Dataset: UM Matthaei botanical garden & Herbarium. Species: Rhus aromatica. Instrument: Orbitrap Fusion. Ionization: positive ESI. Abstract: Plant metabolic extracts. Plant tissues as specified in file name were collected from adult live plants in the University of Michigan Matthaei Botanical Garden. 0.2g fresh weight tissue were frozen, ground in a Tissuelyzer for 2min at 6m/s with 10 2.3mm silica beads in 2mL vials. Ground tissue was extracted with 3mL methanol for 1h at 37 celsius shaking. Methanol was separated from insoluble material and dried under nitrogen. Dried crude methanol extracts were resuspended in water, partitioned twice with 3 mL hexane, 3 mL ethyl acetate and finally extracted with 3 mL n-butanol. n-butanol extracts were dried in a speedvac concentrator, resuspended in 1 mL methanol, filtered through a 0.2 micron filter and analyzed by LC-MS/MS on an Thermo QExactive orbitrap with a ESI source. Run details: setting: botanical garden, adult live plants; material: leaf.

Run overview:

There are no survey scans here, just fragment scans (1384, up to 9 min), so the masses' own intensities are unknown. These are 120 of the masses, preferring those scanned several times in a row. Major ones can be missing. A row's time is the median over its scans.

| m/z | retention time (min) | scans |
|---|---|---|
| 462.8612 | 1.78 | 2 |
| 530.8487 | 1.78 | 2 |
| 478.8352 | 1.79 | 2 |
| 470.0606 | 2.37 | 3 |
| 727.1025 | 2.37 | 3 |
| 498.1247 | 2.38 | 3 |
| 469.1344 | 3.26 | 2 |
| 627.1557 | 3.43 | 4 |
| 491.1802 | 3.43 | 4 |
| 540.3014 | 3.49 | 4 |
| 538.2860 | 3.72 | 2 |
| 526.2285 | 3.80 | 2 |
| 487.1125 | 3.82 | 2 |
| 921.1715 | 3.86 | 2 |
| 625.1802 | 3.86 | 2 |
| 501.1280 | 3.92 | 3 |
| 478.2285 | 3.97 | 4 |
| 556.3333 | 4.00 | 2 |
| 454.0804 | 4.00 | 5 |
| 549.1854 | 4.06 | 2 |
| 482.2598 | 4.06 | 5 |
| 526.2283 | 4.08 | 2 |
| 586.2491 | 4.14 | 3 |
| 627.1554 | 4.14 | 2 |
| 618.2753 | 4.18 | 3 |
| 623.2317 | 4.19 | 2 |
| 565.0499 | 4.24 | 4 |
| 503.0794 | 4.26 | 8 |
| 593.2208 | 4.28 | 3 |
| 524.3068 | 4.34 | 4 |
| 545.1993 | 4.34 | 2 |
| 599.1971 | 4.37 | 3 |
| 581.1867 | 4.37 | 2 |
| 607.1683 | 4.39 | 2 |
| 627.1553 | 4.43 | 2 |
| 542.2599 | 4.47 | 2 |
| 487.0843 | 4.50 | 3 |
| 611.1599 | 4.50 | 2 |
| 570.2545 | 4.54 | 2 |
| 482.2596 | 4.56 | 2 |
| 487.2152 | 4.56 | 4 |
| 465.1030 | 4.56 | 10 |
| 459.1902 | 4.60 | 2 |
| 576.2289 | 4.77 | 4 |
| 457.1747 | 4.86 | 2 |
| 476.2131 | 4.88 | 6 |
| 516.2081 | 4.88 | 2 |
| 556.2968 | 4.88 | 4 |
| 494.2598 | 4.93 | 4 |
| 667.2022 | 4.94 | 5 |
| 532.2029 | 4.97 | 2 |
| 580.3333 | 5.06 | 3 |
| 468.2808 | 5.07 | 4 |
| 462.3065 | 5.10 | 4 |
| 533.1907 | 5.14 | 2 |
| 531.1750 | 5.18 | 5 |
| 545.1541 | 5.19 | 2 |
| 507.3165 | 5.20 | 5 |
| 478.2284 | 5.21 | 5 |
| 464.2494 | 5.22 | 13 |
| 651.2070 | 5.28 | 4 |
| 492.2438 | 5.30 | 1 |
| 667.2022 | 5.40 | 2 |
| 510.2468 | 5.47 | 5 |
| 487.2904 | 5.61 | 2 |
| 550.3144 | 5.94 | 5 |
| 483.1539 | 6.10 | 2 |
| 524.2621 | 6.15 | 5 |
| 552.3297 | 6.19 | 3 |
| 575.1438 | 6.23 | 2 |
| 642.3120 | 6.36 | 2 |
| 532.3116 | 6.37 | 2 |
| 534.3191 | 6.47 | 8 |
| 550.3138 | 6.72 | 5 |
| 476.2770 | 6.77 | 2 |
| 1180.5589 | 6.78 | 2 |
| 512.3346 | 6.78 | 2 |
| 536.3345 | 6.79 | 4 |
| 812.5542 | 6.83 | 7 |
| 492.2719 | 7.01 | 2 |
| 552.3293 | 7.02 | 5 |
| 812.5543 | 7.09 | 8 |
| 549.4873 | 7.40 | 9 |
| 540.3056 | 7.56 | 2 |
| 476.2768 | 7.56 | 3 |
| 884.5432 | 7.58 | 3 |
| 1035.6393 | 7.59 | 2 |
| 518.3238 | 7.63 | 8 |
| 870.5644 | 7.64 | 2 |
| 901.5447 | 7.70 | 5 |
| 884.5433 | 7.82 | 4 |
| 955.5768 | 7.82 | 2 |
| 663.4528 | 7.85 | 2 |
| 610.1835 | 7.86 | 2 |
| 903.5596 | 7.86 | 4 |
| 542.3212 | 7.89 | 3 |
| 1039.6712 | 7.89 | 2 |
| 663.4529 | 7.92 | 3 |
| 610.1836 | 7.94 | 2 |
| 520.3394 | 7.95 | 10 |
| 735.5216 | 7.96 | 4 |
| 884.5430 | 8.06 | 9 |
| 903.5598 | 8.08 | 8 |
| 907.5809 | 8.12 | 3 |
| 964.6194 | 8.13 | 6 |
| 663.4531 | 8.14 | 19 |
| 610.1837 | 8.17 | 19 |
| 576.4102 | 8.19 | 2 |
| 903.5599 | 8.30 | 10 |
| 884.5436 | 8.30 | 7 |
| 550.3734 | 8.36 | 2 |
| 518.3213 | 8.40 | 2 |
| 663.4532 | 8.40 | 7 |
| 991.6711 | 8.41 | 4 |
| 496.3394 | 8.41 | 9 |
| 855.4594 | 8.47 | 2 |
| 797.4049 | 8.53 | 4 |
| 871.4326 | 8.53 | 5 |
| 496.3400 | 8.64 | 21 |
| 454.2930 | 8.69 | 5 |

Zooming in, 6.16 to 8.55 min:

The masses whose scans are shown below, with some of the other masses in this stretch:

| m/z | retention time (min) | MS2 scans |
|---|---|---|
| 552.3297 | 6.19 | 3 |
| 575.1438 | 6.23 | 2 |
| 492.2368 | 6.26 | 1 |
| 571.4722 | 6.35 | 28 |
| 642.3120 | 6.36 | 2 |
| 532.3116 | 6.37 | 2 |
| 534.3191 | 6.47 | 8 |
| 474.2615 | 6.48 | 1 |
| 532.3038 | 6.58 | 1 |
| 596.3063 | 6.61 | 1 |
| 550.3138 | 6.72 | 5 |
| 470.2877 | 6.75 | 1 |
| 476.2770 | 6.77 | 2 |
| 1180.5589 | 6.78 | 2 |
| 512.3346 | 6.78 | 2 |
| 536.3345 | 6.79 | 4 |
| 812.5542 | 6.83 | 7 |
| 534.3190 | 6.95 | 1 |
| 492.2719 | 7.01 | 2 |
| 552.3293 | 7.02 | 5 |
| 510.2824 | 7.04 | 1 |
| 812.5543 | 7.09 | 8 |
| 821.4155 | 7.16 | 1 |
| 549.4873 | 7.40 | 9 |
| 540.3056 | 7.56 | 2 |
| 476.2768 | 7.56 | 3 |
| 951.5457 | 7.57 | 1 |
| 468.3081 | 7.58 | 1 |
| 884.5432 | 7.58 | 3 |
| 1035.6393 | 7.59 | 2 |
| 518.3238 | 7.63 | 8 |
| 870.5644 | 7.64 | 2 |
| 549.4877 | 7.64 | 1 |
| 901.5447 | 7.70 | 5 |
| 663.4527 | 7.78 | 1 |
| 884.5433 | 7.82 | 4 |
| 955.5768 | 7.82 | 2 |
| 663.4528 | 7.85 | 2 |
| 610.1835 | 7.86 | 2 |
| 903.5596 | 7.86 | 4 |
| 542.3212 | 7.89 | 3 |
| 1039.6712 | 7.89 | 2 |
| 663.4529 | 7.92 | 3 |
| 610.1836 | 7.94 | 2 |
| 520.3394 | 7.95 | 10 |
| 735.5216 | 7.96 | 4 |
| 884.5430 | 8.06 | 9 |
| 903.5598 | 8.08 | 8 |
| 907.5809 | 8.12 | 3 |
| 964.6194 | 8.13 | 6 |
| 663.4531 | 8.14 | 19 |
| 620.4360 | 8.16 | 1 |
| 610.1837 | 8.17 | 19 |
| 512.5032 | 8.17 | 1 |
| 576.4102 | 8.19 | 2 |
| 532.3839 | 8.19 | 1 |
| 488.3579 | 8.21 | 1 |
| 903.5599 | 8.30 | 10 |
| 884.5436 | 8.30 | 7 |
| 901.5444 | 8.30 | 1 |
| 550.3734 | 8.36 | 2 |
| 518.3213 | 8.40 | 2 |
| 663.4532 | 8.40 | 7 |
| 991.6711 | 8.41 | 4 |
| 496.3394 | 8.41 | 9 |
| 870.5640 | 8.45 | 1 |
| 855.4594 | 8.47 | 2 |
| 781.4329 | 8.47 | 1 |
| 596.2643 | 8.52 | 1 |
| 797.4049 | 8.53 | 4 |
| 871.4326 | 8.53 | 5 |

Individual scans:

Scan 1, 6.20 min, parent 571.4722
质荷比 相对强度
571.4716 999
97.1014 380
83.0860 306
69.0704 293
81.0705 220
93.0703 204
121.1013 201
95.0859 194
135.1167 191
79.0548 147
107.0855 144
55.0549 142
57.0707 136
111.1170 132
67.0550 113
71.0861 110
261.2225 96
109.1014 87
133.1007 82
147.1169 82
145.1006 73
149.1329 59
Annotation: Tentative composition C37H63O4+.
Fragment ions:
571.4716 C37H63O4+ (precursor)
261.2225 C18H29O+
149.1329 C11H17+
147.1169 C11H15+
145.1006 C11H13+
135.1167 C10H15+
133.1007 C10H13+
121.1013 C9H13+
111.1170 C8H15+
109.1014 C8H13+
107.0855 C8H11+
97.1014 C7H13+
95.0859 C7H11+
93.0703 C7H9+
83.0860 C6H11+
81.0705 C6H9+
79.0548 C6H7+
71.0861 C5H11+
69.0704 C5H9+
67.0550 C5H7+
57.0707 C4H9+
55.0549 C4H7+

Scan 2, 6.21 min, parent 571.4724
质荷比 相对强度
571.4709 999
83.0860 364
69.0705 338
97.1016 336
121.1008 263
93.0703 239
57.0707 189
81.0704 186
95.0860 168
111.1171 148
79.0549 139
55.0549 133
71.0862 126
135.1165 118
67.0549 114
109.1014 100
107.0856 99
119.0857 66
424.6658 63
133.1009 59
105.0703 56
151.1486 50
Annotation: Tentative composition C37H63O4+.
Fragment ions:
571.4709 C37H63O4+ (precursor)
151.1486 C11H19+
135.1165 C10H15+
133.1009 C10H13+
121.1008 C9H13+
119.0857 C9H11+
111.1171 C8H15+
109.1014 C8H13+
107.0856 C8H11+
105.0703 C8H9+
97.1016 C7H13+
95.0860 C7H11+
93.0703 C7H9+
83.0860 C6H11+
81.0704 C6H9+
79.0549 C6H7+
71.0862 C5H11+
69.0705 C5H9+
67.0549 C5H7+
57.0707 C4H9+
55.0549 C4H7+

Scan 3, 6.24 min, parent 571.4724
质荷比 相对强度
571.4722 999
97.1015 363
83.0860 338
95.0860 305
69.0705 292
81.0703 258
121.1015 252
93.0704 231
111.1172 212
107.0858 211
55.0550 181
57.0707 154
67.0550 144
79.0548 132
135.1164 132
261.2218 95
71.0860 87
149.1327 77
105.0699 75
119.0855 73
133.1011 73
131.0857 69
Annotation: Tentative composition C37H63O4+.
Fragment ions:
571.4722 C37H63O4+ (precursor)
261.2218 C18H29O+
149.1327 C11H17+
135.1164 C10H15+
133.1011 C10H13+
131.0857 C10H11+
121.1015 C9H13+
119.0855 C9H11+
111.1172 C8H15+
107.0858 C8H11+
105.0699 C8H9+
97.1015 C7H13+
95.0860 C7H11+
93.0704 C7H9+
83.0860 C6H11+
81.0703 C6H9+
79.0548 C6H7+
71.0860 C5H11+
69.0705 C5H9+
67.0550 C5H7+
57.0707 C4H9+
55.0550 C4H7+

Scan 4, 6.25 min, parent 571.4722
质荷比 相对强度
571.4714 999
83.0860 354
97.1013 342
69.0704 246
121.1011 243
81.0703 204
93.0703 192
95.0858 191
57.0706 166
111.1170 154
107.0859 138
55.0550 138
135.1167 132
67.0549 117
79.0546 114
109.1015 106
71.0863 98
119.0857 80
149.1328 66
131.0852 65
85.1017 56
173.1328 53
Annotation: Tentative composition C37H63O4+.
Fragment ions:
571.4714 C37H63O4+ (precursor)
173.1328 C13H17+
149.1328 C11H17+
135.1167 C10H15+
131.0852 C10H11+
121.1011 C9H13+
119.0857 C9H11+
111.1170 C8H15+
109.1015 C8H13+
107.0859 C8H11+
97.1013 C7H13+
95.0858 C7H11+
93.0703 C7H9+
85.1017 C6H13+
83.0860 C6H11+
81.0703 C6H9+
79.0546 C6H7+
71.0863 C5H11+
69.0704 C5H9+
67.0549 C5H7+
57.0706 C4H9+
55.0550 C4H7+

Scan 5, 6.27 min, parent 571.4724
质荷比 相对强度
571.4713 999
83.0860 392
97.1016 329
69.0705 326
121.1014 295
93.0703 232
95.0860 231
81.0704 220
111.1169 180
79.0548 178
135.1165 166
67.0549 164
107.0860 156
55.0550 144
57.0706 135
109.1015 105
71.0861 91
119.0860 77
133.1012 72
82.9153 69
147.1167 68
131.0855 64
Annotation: Tentative composition C37H63O4+.
Fragment ions:
571.4713 C37H63O4+ (precursor)
147.1167 C11H15+
135.1165 C10H15+
133.1012 C10H13+
131.0855 C10H11+
121.1014 C9H13+
119.0860 C9H11+
111.1169 C8H15+
109.1015 C8H13+
107.0860 C8H11+
97.1016 C7H13+
95.0860 C7H11+
93.0703 C7H9+
83.0860 C6H11+
81.0704 C6H9+
79.0548 C6H7+
71.0861 C5H11+
69.0705 C5H9+
67.0549 C5H7+
57.0706 C4H9+
55.0550 C4H7+

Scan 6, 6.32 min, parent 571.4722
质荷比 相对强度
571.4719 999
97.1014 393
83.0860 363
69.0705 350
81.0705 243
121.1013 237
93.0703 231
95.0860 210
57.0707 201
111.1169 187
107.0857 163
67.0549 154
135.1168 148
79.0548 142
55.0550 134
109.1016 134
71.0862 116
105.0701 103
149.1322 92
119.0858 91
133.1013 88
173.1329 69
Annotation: Tentative composition C37H63O4+.
Fragment ions:
571.4719 C37H63O4+ (precursor)
173.1329 C13H17+
149.1322 C11H17+
135.1168 C10H15+
133.1013 C10H13+
121.1013 C9H13+
119.0858 C9H11+
111.1169 C8H15+
109.1016 C8H13+
107.0857 C8H11+
105.0701 C8H9+
97.1014 C7H13+
95.0860 C7H11+
93.0703 C7H9+
83.0860 C6H11+
81.0705 C6H9+
79.0548 C6H7+
71.0862 C5H11+
69.0705 C5H9+
67.0549 C5H7+
57.0707 C4H9+
55.0550 C4H7+

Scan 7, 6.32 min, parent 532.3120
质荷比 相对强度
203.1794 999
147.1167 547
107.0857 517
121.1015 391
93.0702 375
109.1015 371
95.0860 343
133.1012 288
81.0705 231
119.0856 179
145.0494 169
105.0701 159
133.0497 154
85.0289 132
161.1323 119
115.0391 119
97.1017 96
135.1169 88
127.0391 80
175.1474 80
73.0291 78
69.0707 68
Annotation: Ion C26H46NO10+, likely [M+NH4]+ of C26H42O10; structure open. Class: Prenol lipids.
Fragment ions:
203.1794 C15H23+
161.1323 C12H17+
147.1167 C11H15+
145.0494 C6H9O4+
135.1169 C10H15+
133.1012 C10H13+
133.0497 C5H9O4+
127.0391 C6H7O3+
121.1015 C9H13+
119.0856 C9H11+
115.0391 C5H7O3+
109.1015 C8H13+
107.0857 C8H11+
105.0701 C8H9+
97.1017 C7H13+
95.0860 C7H11+
93.0702 C7H9+
85.0289 C4H5O2+
81.0705 C6H9+
73.0291 C3H5O2+
69.0707 C5H9+

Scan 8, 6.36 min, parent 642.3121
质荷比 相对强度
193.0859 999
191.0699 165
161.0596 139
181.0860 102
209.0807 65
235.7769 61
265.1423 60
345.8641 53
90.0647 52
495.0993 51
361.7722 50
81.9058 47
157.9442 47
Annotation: Ion C31H48NO13+, likely [M+NH4]+ of C31H44O13; structure open.
Fragment ions:
209.0807 C11H13O4+
193.0859 C11H13O3+
191.0699 C11H11O3+
181.0860 C10H13O3+
161.0596 C10H9O2+

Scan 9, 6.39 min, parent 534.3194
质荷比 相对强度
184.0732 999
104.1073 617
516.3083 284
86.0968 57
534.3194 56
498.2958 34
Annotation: Likely the lipid PC 18:2 (C26H48NO8P, [M+H]+).
Fragment ions:
534.3194 C26H49NO8P+ (precursor)
516.3083 C26H47NO7P+ loss of H2O
184.0732 C5H15NO4P+
104.1073 C5H14NO+
86.0968 C5H12N+

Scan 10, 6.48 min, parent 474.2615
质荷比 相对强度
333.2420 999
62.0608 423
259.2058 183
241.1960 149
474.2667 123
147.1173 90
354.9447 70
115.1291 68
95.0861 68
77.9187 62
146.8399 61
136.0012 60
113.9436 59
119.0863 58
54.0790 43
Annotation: Level 3: LPE 18:4 | C23H40NO7P | [M+H]+.
Fragment ions:
474.2667 C23H41NO7P+ (precursor)
333.2420 C21H33O3+
259.2058 C18H27O+
241.1960 C18H25+
147.1173 C11H15+
119.0863 C9H11+
95.0861 C7H11+
62.0608 C2H8NO+

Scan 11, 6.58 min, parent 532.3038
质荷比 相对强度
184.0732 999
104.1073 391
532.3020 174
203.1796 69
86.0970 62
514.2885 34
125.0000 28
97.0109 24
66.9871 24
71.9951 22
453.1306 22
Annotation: Likely the lipid PC 18:3 (C26H46NO8P, [M+H]+).
Fragment ions:
532.3020 C26H47NO8P+ (precursor)
203.1796 C15H23+
184.0732 C5H15NO4P+
104.1073 C5H14NO+
86.0970 C5H12N+

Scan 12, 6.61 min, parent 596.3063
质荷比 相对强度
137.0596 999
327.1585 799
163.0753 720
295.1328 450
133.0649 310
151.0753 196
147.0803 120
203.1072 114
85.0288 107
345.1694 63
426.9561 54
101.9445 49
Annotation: Ion C30H46NO11+, likely [M+NH4]+ of C30H42O11; structure open. Class: Lignan glycosides.
Fragment ions:
345.1694 C20H25O5+
295.1328 C19H19O3+
203.1072 C13H15O2+
163.0753 C10H11O2+
151.0753 C9H11O2+
147.0803 C10H11O+
137.0596 C8H9O2+
133.0649 C9H9O+
85.0288 C4H5O2+

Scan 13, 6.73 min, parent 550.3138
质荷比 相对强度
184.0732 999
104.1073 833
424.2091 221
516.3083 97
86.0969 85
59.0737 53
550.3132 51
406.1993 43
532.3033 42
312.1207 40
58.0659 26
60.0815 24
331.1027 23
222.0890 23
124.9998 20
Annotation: Tentatively the lipid LPC 18:3;O2 (C26H48NO9P, [M+H]+).
Fragment ions:
550.3132 C26H49NO9P+ (precursor)
532.3033 C26H47NO8P+ loss of H2O
424.2091 C18H35NO8P+
406.1993 C18H33NO7P+
184.0732 C5H15NO4P+
104.1073 C5H14NO+
86.0969 C5H12N+

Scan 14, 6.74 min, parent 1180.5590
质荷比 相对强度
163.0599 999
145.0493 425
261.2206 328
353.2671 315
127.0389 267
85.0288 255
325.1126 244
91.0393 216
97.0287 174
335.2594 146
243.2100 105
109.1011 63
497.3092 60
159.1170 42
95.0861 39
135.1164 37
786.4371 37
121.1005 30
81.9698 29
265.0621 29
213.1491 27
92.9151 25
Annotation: Low-mass fragments fit 127.0389 C6H7O3+, 109.1011 C8H13+, 97.0287 C5H5O2+, 91.0393 C3H7O3+, 85.0288 C4H5O2+. No formula scored well. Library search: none.

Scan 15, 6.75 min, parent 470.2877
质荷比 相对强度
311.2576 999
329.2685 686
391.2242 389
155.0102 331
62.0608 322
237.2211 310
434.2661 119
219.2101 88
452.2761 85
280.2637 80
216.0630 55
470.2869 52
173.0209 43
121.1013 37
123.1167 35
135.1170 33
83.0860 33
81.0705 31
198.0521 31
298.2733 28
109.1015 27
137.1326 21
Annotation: Neutral losses: C2H8NO4P to 329.2685. Low-mass fragments fit 62.0608 C2H8NO+. Tentative formulas, best first: C26H41NNaO5+ 0.14. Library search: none.

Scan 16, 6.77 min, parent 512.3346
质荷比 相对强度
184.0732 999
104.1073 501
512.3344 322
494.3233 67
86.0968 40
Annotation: Tentatively the lipid LPC 16:0;O (C24H50NO8P, [M+H]+).
Fragment ions:
512.3344 C24H51NO8P+ (precursor)
184.0732 C5H15NO4P+
104.1073 C5H14NO+
86.0968 C5H12N+

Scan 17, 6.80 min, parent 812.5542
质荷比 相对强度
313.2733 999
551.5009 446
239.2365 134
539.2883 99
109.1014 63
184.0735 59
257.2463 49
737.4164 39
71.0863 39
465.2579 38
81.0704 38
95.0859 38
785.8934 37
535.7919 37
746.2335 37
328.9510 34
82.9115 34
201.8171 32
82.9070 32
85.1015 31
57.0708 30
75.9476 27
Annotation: Likely the lipid SQDG 32:0 (C41H78O12S, [M+NH4]+).
Fragment ions:
539.2883 C25H47O10S+
313.2733 C19H37O3+
109.1014 C8H13+

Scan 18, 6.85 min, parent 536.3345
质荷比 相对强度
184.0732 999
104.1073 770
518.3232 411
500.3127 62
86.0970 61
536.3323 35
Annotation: Tentatively the lipid LPC 18:2;O (C26H50NO8P, [M+H]+).
Fragment ions:
536.3323 C26H51NO8P+ (precursor)
184.0732 C5H15NO4P+
104.1073 C5H14NO+
86.0970 C5H12N+

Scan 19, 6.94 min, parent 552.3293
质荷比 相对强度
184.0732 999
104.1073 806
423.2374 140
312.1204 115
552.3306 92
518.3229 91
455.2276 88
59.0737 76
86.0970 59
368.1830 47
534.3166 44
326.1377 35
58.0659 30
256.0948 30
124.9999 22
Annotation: Tentatively the lipid LPC 18:2;O2 (C26H50NO9P, [M+H]+).
Fragment ions:
552.3306 C26H51NO9P+ (precursor)
368.1830 C15H31NO7P+
312.1204 C11H23NO7P+
184.0732 C5H15NO4P+
104.1073 C5H14NO+
86.0970 C5H12N+

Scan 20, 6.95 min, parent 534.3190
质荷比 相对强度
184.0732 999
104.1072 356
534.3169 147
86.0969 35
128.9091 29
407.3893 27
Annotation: Comes out with scan 19, and together they fit one molecule, C26H50NO9P, as [M+H]+ there and [M+H-H2O]+ here. From this scan alone: Likely the lipid PC 18:2 (C26H48NO8P, [M+H]+).
Fragment ions:
534.3169 C26H49NO8P+ (precursor)
184.0732 C5H15NO4P+
104.1072 C5H14NO+

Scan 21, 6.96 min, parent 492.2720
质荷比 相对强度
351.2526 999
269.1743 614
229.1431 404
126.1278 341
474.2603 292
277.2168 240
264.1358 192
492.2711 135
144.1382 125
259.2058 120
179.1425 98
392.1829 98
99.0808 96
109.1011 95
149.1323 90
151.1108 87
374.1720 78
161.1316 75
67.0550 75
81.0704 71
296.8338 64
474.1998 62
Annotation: Tentatively the lipid LPE 18:3;O (C23H42NO8P, [M+H]+).
Fragment ions:
492.2711 C23H43NO8P+ (precursor)
392.1829 C17H31NO7P+
351.2526 C21H35O4+
277.2168 C18H29O2+
264.1358 C11H23NO4P+
259.2058 C18H27O+
229.1431 C12H21O4+
149.1323 C11H17+
144.1382 C8H18NO+
126.1278 C8H16N+
109.1011 C8H13+
99.0808 C6H11O+
81.0704 C6H9+
67.0550 C5H7+

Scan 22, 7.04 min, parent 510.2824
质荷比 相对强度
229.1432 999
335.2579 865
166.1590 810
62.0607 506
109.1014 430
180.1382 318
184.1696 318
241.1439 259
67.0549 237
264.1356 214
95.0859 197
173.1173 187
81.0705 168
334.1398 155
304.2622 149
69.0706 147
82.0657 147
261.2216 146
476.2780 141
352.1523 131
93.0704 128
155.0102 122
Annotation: Tentative composition C23H45NO9P+. Another ion of the same compound would help confirm this.
Fragment ions:
352.1523 C14H27NO7P+
335.2579 C21H35O3+
264.1356 C15H20O4+•
261.2216 C18H29O+
241.1439 C13H21O4+
229.1432 C12H21O4+
184.1696 C11H22NO+
180.1382 C11H18NO+
173.1173 C9H17O3+
166.1590 C11H20N+
155.0102 C3H8O5P+
109.1014 C8H13+
95.0859 C7H11+
93.0704 C7H9+
82.0657 C5H8N+
81.0705 C6H9+
69.0706 C5H9+
67.0549 C5H7+
62.0607 C2H8NO+

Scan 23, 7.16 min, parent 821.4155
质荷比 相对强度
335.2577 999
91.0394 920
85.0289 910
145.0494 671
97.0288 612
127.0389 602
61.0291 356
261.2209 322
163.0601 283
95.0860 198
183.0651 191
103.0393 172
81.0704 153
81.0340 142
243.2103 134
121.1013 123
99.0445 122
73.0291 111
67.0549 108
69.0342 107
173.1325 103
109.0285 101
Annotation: Tentative composition C39H65O18+.
Fragment ions:
335.2577 C21H35O3+
261.2209 C18H29O+
183.0651 C9H11O4+
173.1325 C13H17+
163.0601 C6H11O5+
145.0494 C6H9O4+
127.0389 C6H7O3+
121.1013 C9H13+
109.0285 C6H5O2+
103.0393 C4H7O3+
99.0445 C5H7O2+
97.0288 C5H5O2+
95.0860 C7H11+
91.0394 C3H7O3+
85.0289 C4H5O2+
81.0704 C6H9+
81.0340 C5H5O+
73.0291 C3H5O2+
69.0342 C4H5O+
67.0549 C5H7+
61.0291 C2H5O2+

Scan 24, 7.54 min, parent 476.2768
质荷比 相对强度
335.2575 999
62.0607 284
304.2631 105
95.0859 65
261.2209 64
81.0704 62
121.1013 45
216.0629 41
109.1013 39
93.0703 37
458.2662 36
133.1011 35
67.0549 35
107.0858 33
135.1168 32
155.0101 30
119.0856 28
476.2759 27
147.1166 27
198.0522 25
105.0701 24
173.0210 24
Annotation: lysophosphatidylethanolamine; LPE 18:3; C23H42NO7P; [M+H]+.
Fragment ions:
476.2759 C23H43NO7P+ (precursor)
304.2631 C20H34NO+
216.0629 C5H15NO6P+
121.1013 C9H13+
95.0859 C7H11+
81.0704 C6H9+
62.0607 C2H8NO+

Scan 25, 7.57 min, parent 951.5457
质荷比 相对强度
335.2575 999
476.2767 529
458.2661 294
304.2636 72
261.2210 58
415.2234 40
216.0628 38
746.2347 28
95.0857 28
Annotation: Comes out with scan 24, and together they fit one molecule, C23H42NO7P, as [M+H]+ there and [2M+H]+ here. So this ion is probably C46H85N2O14P2+.

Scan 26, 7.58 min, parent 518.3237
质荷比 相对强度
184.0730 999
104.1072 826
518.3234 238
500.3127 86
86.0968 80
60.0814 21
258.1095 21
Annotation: LPC 18:3, C26H48NO7P, [M+H]+; lysophosphatidylcholine by its class-specific fragments.
Fragment ions:
518.3234 C26H49NO7P+ (precursor)
184.0730 C5H15NO4P+
104.1072 C5H14NO+
86.0968 C5H12N+

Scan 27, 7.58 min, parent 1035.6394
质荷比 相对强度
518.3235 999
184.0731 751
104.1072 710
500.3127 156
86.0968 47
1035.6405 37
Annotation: Elutes with scan 26, and together they fit one molecule, C26H48NO7P, as [M+H]+ there and [2M+H]+ here. Likely the lipid LPC 18:3 (C26H48NO7P, [2M+H]+). Another ion of the same compound would help confirm this.
Fragment ions:
1035.6405 C52H97N2O14P2+ (precursor)
184.0731 C5H15NO4P+
104.1072 C5H14NO+
86.0968 C5H12N+

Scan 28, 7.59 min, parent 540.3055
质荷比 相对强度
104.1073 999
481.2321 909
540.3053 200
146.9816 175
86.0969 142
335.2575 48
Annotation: Appears at about the same time as scan 26, and the two masses fit one molecule, C26H48NO7P, as [M+H]+ there and [M+Na]+ here. So this ion is probably C26H48NNaO7P+.
Fragment ions:
540.3053 C26H48NNaO7P+ (precursor)
481.2321 C23H39NaO7P+ loss of C3H9N
335.2575 C19H36NaO3+
146.9816 C2H5NaO4P+
104.1073 C5H14NO+
86.0969 C5H12N+

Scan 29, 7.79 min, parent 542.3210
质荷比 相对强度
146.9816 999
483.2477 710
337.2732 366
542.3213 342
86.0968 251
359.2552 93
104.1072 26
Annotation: Ion C26H50NNaO7P+, likely [M+Na]+ of C26H50NO7P; structure open. Class: Glycerophospholipids.
Fragment ions:
542.3213 C26H50NNaO7P+ (precursor)
483.2477 C23H41NaO7P+ loss of C3H9N
337.2732 C19H38NaO3+
146.9816 C2H5NaO4P+
86.0968 C5H12N+

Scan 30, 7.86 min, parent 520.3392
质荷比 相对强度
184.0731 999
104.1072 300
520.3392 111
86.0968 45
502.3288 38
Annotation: Comes out with scan 29, and the two masses fit one molecule, C26H50NO7P, as [M+Na]+ there and [M+H]+ here. lysophosphatidylcholine; LPC 18:2; C26H50NO7P; [M+H]+.
Fragment ions:
520.3392 C26H51NO7P+ (precursor)
184.0731 C5H15NO4P+
104.1072 C5H14NO+
86.0968 C5H12N+

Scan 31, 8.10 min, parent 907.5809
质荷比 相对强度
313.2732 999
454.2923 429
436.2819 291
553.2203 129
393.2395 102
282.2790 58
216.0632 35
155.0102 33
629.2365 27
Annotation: Ion formula C42H89N2O14P2+; adduct and structure open.

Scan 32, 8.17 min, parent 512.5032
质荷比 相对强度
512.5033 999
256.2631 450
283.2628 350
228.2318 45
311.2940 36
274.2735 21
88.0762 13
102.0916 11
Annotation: Ion formula C32H66NO3+; adduct and structure open.

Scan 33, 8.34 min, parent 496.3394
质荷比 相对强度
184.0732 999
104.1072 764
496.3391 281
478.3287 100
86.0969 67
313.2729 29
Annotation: Fragments are those of a lysophosphatidylcholine. Mass fits LPC 16:0, C24H50NO7P, as [M+H]+.
Fragment ions:
496.3391 C24H51NO7P+ (precursor)
478.3287 C24H49NO6P+ loss of H2O
184.0732 C5H15NO4P+
104.1072 C5H14NO+
86.0969 C5H12N+

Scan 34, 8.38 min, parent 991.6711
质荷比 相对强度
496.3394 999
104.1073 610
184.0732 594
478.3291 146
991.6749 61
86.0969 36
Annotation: Appears at about the same time as scan 33, and the two masses fit one molecule, C24H50NO7P, as [M+H]+ there and [2M+H]+ here. So this ion is probably C48H101N2O14P2+.
Fragment ions:
991.6749 C48H101N2O14P2+ (precursor)
478.3291 C24H49NO6P+
184.0732 C5H15NO4P+
104.1073 C5H14NO+

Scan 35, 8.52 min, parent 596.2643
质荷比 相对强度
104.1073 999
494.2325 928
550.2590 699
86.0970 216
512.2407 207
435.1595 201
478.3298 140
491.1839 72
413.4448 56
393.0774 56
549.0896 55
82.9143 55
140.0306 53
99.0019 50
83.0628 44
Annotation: Neutral losses: CH2O2 to 550.2590. Low-mass fragments fit 104.1073 C5H14NO+, 86.0970 C5H12N+. Possible markers: 104.1073 (choline), 86.0970 (leucine or isoleucine immonium). Tentative formulas, best first: C28H42N3O9S+ 0.12. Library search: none.

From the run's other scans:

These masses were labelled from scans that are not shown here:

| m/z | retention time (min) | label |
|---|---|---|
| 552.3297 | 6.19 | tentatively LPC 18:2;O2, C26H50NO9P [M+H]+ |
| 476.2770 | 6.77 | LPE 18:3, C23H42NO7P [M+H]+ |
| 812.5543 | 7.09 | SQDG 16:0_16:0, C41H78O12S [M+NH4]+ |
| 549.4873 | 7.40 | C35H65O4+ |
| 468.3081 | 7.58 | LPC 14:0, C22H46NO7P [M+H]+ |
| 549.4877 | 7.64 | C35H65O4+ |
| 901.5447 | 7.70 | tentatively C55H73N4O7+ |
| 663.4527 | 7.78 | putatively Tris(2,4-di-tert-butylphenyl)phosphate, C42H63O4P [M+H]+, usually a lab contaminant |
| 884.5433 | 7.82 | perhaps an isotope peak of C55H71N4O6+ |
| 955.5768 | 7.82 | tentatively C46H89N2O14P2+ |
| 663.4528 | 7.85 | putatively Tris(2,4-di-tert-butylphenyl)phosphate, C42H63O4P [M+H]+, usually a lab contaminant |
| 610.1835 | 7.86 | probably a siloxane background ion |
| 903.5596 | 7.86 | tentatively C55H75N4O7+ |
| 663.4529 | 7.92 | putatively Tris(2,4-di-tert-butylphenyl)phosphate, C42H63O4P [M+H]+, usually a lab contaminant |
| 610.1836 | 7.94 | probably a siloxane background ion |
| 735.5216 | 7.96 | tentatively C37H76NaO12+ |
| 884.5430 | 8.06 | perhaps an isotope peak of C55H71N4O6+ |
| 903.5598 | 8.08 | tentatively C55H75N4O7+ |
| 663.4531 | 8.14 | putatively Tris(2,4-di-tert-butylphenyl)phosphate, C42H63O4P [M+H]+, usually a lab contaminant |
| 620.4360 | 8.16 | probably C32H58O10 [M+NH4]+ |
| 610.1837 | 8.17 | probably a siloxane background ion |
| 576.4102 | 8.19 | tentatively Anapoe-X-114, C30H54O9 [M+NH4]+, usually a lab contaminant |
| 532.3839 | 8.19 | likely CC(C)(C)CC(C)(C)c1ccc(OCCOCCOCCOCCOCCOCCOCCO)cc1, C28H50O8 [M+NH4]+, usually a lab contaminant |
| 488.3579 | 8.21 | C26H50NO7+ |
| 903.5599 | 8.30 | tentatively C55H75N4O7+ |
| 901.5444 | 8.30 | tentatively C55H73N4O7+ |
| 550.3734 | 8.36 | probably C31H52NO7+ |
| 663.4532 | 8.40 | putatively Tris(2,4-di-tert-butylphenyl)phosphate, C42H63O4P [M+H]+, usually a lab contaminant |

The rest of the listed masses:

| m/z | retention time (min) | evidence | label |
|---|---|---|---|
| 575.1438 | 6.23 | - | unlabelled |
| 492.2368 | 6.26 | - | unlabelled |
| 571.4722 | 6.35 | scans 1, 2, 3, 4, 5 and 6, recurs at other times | tentatively C37H63O4+ (perhaps background, or a peak's tail) |
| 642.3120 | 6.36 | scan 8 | probably C31H44O13 [M+NH4]+ |
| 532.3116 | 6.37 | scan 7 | probably C26H42O10 [M+NH4]+ |
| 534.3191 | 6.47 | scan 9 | likely PC 18:2, C26H48NO8P [M+H]+ |
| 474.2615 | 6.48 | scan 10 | LPE 18:4, C23H40NO7P [M+H]+ |
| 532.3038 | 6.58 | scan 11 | likely PC 18:3, C26H46NO8P [M+H]+ |
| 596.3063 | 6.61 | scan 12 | probably C30H42O11 [M+NH4]+ |
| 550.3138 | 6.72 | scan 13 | tentatively LPC 18:3;O2, C26H48NO9P [M+H]+ |
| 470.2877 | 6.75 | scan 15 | unlabelled |
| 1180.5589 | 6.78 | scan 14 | unlabelled |
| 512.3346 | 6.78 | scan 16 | tentatively LPC 16:0;O, C24H50NO8P [M+H]+ |
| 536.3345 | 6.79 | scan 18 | tentatively LPC 18:2;O, C26H50NO8P [M+H]+ |
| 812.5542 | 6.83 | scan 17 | likely SQDG 32:0, C41H78O12S [M+NH4]+ |
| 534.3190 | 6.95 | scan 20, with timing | likely PC 18:2, C26H48NO8P [M+H]+, though it may just be [M+H-H2O]+ of the molecule that gives 552.3293 (tentatively LPC 18:2;O2) |
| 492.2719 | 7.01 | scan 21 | tentatively LPE 18:3;O, C23H42NO8P [M+H]+ |
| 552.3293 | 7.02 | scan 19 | tentatively LPC 18:2;O2, C26H50NO9P [M+H]+ |
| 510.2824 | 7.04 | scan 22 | tentatively C23H45NO9P+ |
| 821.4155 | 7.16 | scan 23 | tentatively C39H65O18+ |
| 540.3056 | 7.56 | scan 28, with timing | probably [M+Na]+ of the molecule that gives 518.3238 (LPC 18:3) |
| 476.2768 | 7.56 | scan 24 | LPE 18:3, C23H42NO7P [M+H]+ |
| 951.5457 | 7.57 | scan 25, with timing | probably [2M+H]+ of the molecule that gives 476.2768 (LPE 18:3) |
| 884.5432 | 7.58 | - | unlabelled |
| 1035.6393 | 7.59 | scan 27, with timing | probably [2M+H]+ of the molecule that gives 518.3238 (LPC 18:3) |
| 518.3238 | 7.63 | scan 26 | LPC 18:3, C26H48NO7P [M+H]+ |
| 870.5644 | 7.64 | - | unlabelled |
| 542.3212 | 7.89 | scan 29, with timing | probably [M+Na]+ of the molecule that gives 520.3394 (LPC 18:2) |
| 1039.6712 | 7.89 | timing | probably [2M+H]+ of the molecule that gives 520.3394 (LPC 18:2) |
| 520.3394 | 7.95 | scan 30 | LPC 18:2, C26H50NO7P [M+H]+ |
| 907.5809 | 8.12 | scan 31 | probably C42H89N2O14P2+ |
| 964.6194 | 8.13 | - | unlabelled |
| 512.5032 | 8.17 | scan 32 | probably C32H66NO3+ |
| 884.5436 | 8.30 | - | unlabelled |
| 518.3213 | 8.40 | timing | probably [M+Na]+ of the molecule that gives 496.3394 (LPC 16:0) |
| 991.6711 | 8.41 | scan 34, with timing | probably [2M+H]+ of the molecule that gives 496.3394 (LPC 16:0) |
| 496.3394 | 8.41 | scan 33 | LPC 16:0, C24H50NO7P [M+H]+ |
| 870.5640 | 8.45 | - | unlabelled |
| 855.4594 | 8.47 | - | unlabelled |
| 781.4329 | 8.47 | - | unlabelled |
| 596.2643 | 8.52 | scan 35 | unlabelled |
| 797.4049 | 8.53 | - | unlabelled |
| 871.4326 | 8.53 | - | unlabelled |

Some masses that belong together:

- At 7.56 min, 2 masses probably come from one molecule, LPE 18:3 (C23H42NO7P): 476.2768 [M+H]+ and 951.5457 [2M+H]+.
- At 7.63 min, 3 masses probably come from one molecule, LPC 18:3 (C26H48NO7P): 518.3238 [M+H]+, 540.3056 [M+Na]+ and 1035.6393 [2M+H]+.
- At 7.95 min, 3 masses probably come from one molecule, LPC 18:2 (C26H50NO7P): 520.3394 [M+H]+, 542.3212 [M+Na]+ and 1039.6712 [2M+H]+.
- At 8.41 min, 3 masses probably come from one molecule, LPC 16:0 (C24H50NO7P): 496.3394 [M+H]+, 518.3213 [M+Na]+ and 991.6711 [2M+H]+.